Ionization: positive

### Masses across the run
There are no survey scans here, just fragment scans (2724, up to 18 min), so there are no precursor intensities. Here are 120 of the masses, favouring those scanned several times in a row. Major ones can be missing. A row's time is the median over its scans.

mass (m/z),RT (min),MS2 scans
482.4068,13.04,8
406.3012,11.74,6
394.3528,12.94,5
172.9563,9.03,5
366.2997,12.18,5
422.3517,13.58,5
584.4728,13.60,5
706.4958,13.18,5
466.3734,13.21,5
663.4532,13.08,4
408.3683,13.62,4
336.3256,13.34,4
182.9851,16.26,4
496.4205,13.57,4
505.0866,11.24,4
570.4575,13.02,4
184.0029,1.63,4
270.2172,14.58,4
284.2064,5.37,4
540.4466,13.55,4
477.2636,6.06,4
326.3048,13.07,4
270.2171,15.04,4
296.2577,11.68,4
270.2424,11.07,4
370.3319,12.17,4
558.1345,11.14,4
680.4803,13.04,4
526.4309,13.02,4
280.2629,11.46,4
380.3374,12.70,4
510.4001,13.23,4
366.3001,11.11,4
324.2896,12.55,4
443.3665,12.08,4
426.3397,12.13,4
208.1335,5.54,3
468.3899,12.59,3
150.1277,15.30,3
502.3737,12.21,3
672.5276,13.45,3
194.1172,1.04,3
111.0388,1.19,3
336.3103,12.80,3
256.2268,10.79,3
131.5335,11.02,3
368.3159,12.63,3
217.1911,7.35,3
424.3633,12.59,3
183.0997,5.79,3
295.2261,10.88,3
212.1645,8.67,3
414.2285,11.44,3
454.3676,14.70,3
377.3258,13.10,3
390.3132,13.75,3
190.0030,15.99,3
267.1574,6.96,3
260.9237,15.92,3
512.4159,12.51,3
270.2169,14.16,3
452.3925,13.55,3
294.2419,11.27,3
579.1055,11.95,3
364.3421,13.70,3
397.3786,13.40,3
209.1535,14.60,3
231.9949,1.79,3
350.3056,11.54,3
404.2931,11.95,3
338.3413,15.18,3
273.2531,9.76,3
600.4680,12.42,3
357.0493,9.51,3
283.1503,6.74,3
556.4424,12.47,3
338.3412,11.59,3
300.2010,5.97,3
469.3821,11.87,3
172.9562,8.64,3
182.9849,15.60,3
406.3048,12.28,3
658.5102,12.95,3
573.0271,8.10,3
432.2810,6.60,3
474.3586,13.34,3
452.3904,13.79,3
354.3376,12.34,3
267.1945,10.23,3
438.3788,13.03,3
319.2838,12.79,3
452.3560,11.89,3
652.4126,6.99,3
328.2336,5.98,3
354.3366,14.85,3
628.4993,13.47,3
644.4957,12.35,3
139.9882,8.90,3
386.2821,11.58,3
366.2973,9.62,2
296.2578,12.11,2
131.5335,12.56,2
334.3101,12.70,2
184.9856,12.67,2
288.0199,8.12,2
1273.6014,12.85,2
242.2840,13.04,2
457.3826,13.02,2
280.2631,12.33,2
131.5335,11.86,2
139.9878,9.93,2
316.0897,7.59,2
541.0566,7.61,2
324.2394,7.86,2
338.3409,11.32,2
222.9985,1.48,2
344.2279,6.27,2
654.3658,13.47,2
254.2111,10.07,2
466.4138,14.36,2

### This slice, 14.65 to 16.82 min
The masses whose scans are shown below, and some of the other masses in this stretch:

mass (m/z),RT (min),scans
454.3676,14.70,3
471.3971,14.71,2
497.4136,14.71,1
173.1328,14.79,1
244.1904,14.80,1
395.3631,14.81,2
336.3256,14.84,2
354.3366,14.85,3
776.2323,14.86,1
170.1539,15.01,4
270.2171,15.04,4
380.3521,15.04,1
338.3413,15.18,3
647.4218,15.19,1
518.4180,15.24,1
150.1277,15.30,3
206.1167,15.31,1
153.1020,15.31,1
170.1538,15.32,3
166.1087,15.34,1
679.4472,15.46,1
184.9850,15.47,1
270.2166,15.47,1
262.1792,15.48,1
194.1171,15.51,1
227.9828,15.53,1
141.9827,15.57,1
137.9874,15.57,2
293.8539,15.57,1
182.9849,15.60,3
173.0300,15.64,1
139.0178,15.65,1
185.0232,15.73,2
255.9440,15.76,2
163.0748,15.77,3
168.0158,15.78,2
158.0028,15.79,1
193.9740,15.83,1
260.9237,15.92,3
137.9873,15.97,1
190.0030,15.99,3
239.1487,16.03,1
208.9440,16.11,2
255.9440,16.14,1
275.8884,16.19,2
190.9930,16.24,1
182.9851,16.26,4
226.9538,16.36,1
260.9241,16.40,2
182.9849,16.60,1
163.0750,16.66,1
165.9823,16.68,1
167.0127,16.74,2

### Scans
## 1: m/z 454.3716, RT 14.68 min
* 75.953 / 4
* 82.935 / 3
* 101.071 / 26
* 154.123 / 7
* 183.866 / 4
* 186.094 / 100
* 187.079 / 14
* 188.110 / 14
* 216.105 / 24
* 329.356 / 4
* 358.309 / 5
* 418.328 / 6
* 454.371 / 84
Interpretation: Ranked ion formulas (unconfirmed): C27H52NO2S+, score 0.51. The first would be C27H51NO2S as [M+H]+. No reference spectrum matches.

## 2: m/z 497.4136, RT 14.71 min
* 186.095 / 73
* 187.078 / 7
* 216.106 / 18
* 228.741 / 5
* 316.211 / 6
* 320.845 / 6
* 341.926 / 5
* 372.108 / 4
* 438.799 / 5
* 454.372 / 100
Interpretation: Ranked ion formulas (unconfirmed): C29H57N2O2S+, score 0.13. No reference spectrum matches.

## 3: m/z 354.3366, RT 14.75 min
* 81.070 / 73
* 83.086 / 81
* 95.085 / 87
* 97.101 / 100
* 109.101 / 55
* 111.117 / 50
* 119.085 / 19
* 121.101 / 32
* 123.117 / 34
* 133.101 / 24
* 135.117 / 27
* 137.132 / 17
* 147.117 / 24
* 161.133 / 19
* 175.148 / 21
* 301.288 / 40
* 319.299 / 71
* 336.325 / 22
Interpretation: Ion formula C22H44NO2+; adduct and structure open.

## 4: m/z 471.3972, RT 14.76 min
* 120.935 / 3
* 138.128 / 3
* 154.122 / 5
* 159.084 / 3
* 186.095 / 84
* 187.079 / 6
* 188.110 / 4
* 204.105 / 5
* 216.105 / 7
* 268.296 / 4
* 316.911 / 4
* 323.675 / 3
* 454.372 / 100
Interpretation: Precursor loses NH3 to 454.372. Ranked ion formulas (unconfirmed): C27H55N2O2S+, score 0.58. The first would be C27H54N2O2S as [M+H]+. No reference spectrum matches.

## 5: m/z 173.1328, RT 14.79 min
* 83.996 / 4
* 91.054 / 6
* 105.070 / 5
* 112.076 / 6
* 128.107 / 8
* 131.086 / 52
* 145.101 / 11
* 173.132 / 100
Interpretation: Ion formula C13H17+; adduct and structure open.
Candidates for C13H18O [M+H-H2O]+, with the chance of each: 2-(5,6,7,8-tetrahydronaphthalen-2-yl)propan-2-ol, CC(C)(O)c1ccc2c(c1)CCCC2: 0.14; 2-methyl-6-propan-2-yl-2,3-dihydro-1H-inden-1-ol, CC(C)c1ccc2c(c1)C(O)C(C)C2: 0.04; 2-(5,6,7,8-tetrahydronaphthalen-1-yl)propan-2-ol, CC(C)(O)c1cccc2c1CCCC2: 0.03; none of these: 0.79

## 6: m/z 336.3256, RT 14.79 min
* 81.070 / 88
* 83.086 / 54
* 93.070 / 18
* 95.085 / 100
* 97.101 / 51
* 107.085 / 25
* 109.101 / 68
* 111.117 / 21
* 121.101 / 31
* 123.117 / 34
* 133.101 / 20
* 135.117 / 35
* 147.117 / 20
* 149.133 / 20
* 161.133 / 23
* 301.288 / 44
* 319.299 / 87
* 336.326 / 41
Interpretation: Ion formula C22H42NO+; adduct and structure open.

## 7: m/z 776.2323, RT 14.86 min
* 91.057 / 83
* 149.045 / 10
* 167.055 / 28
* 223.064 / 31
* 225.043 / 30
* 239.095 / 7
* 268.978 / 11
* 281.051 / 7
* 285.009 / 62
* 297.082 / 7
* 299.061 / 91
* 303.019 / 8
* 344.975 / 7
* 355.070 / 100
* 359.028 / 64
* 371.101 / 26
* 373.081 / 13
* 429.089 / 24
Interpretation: Reads as siloxane background ion.

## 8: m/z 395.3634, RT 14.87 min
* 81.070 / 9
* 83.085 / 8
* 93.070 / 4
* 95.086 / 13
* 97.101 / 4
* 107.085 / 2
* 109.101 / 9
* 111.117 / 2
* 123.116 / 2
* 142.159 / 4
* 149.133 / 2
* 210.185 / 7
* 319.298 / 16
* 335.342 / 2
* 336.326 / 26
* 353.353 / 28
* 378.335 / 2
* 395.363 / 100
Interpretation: Ion formula C24H47N2O2+; adduct and structure open.

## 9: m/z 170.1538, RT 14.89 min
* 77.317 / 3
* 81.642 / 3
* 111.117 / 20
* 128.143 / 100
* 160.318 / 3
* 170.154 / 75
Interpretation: Precursor loses C2H2O to 128.143. Ion C10H20NO+, likely [M+H]+ of C10H19NO; structure open.

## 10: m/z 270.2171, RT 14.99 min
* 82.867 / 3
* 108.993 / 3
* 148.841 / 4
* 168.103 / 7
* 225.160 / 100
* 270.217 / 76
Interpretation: Precursor loses C2H7N to 225.160. Best ion formula, uncertain: C14H28N3O2+.

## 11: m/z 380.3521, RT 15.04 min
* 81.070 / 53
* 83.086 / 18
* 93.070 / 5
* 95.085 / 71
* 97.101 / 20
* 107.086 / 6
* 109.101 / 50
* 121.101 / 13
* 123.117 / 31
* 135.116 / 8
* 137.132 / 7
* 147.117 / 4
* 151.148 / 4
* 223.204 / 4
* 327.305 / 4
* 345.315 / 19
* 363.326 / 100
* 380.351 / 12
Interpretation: Precursor loses NH3 to 363.326, H2O + NH3 to 345.315. Ion C24H46NO2+, likely [M+NH4]+ of C24H42O2; structure open.

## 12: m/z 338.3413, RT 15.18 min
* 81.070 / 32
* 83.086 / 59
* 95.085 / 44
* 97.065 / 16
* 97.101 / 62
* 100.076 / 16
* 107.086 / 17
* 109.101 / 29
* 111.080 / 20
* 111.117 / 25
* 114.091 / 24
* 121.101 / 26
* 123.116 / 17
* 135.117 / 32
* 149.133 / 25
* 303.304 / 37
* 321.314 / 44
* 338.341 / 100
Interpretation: Precursor loses NH3 to 321.314, H2O + NH3 to 303.304. Ion C22H44NO+, likely [M+H]+ of C22H43NO; structure open. Class: Fatty Acyls.

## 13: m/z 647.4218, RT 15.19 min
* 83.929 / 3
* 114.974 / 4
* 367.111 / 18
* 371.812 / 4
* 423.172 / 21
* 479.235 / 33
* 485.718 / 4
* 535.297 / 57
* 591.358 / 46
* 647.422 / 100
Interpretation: Precursor loses C4H8 to 591.358. Ranked ion formulas (unconfirmed): C41H60O4P+, score 0.29; C31H59N4O10+, score 0.11. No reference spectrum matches.

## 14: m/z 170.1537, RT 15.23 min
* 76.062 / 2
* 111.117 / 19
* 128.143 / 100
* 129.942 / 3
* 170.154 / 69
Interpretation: Precursor loses C2H2O to 128.143. Ion C10H20NO+, likely [M+H]+ of C10H19NO; structure open.
Candidates for C10H19NO [M+H]+, with the chance of each: 1-(azonan-1-yl)ethanone, CC(=O)N1CCCCCCCC1: 0.37; none of these: 0.63

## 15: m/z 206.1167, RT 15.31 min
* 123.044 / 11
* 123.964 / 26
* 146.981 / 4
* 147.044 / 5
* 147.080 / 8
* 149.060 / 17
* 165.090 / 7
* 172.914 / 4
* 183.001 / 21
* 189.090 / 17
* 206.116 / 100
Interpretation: Precursor loses NH3 to 189.090, C3H9N to 147.044. No formula scored well. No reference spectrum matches.

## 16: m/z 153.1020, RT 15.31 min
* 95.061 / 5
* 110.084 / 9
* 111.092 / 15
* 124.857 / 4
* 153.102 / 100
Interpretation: Precursor loses C2H2O to 111.092. Ion C8H13N2O+, likely [M+H]+ of C8H12N2O; structure open.

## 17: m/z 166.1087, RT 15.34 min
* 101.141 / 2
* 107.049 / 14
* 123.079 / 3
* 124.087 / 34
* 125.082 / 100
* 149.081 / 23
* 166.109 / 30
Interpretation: Ion formula C7H12N5+; adduct and structure open.

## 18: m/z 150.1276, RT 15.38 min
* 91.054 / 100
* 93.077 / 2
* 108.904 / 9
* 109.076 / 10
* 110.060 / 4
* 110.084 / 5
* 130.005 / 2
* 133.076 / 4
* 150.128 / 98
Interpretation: Ion formula C10H16N+; adduct and structure open. Class: Benzene and substituted derivatives.

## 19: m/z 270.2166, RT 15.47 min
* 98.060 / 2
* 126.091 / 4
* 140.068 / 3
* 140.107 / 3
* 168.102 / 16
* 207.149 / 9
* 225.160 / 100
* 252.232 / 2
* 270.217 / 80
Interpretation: Ion C14H28N3O2+, likely [M+H]+ of C14H27N3O2; structure open.

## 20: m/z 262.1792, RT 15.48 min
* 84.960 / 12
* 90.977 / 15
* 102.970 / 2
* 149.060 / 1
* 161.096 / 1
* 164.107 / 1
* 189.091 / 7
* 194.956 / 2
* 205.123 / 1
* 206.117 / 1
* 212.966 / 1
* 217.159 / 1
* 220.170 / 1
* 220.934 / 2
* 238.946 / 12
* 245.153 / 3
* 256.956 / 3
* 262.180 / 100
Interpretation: Precursor loses NH3 to 245.153. Best ion formula, uncertain: C16H24NO2+. The call may need more than this one scan.

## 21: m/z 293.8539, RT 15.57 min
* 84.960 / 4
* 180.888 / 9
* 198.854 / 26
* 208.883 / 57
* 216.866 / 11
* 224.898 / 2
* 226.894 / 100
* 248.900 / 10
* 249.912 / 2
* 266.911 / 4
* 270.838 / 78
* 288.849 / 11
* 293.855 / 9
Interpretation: Reads as inorganic or metal-containing ion.

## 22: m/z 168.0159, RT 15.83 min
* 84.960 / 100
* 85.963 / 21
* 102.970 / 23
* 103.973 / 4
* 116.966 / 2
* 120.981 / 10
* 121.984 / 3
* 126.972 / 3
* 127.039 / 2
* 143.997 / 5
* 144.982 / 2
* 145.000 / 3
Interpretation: Reads as inorganic or metal-containing ion.

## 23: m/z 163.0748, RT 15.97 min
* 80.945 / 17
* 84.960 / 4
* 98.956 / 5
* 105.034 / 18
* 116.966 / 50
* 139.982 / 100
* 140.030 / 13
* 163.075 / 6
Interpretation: Best ion formula, uncertain: C10H11O2+. This scan alone may not settle the call. Much of the strong signal is not assigned to this ion.

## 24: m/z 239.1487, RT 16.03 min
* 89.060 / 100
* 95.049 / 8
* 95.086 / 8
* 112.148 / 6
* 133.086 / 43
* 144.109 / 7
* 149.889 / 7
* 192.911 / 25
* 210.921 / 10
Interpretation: Ion C10H23O6+, likely [M+H]+ of C10H22O6; structure open. Class: Organooxygen compounds.

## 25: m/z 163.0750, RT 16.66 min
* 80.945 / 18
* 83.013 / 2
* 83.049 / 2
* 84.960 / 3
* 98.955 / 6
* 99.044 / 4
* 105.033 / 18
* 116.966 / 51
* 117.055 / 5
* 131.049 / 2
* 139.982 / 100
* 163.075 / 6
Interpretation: Best ion formula, uncertain: C10H11O2+. May be an in-source fragment. Much of the strong signal is not assigned to this ion.

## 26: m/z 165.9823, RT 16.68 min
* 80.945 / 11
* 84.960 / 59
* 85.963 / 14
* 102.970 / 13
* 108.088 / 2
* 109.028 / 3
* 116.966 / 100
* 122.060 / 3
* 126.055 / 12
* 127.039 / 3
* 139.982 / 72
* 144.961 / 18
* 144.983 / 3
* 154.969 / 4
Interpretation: Reads as inorganic or metal-containing ion.

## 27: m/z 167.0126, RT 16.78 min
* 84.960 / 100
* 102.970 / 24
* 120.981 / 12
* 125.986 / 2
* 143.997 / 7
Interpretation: Reads as inorganic or metal-containing ion.

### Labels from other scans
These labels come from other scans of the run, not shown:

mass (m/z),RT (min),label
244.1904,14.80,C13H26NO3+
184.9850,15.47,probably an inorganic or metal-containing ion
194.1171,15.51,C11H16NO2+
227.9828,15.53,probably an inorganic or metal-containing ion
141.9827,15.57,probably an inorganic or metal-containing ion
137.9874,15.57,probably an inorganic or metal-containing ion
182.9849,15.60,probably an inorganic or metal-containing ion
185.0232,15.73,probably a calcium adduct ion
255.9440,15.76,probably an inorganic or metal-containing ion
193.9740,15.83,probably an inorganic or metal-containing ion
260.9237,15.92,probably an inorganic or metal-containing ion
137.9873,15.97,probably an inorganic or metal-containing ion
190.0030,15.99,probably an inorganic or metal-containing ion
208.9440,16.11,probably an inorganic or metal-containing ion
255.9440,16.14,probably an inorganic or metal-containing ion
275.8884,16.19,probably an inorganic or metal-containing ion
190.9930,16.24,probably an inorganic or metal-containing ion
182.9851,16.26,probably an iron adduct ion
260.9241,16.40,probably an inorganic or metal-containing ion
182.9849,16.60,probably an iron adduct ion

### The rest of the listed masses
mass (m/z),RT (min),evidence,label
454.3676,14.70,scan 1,unknown
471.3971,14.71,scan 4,unknown
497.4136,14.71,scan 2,unknown
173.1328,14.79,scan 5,C13H17+
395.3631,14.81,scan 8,C24H47N2O2+
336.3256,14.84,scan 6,C22H42NO+
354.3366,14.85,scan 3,C22H44NO2+
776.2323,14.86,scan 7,probably a siloxane background ion
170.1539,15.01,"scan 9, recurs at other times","probably C10H19NO [M+H]+ (perhaps background, or a peak's tail)"
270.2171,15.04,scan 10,tentatively C14H28N3O2+
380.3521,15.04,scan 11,probably C24H42O2 [M+NH4]+
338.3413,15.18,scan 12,probably C22H43NO [M+H]+
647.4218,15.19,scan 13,unknown
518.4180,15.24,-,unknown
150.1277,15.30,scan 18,C10H16N+
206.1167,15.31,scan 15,unknown
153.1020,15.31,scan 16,probably C8H12N2O [M+H]+
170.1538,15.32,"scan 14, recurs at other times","probably C10H19NO [M+H]+ (perhaps background, or a peak's tail)"
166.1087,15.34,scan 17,C7H12N5+
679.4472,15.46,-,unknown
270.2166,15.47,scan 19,probably C14H27N3O2 [M+H]+
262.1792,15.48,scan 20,tentatively C16H24NO2+
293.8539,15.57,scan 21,probably an inorganic or metal-containing ion
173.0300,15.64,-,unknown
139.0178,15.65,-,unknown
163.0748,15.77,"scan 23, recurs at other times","tentatively C10H11O2+ (the spectrum may be mixed) (perhaps background, or a peak's tail)"
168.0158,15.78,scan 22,probably an inorganic or metal-containing ion
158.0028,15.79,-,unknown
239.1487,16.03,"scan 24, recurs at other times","probably C10H22O6 [M+H]+ (perhaps background, or a peak's tail)"
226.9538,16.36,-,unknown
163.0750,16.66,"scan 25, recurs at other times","tentatively C10H11O2+ (the spectrum may be mixed) (perhaps background, or a peak's tail)"
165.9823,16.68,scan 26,probably an inorganic or metal-containing ion
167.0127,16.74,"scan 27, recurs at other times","probably an inorganic or metal-containing ion (perhaps background, or a peak's tail)"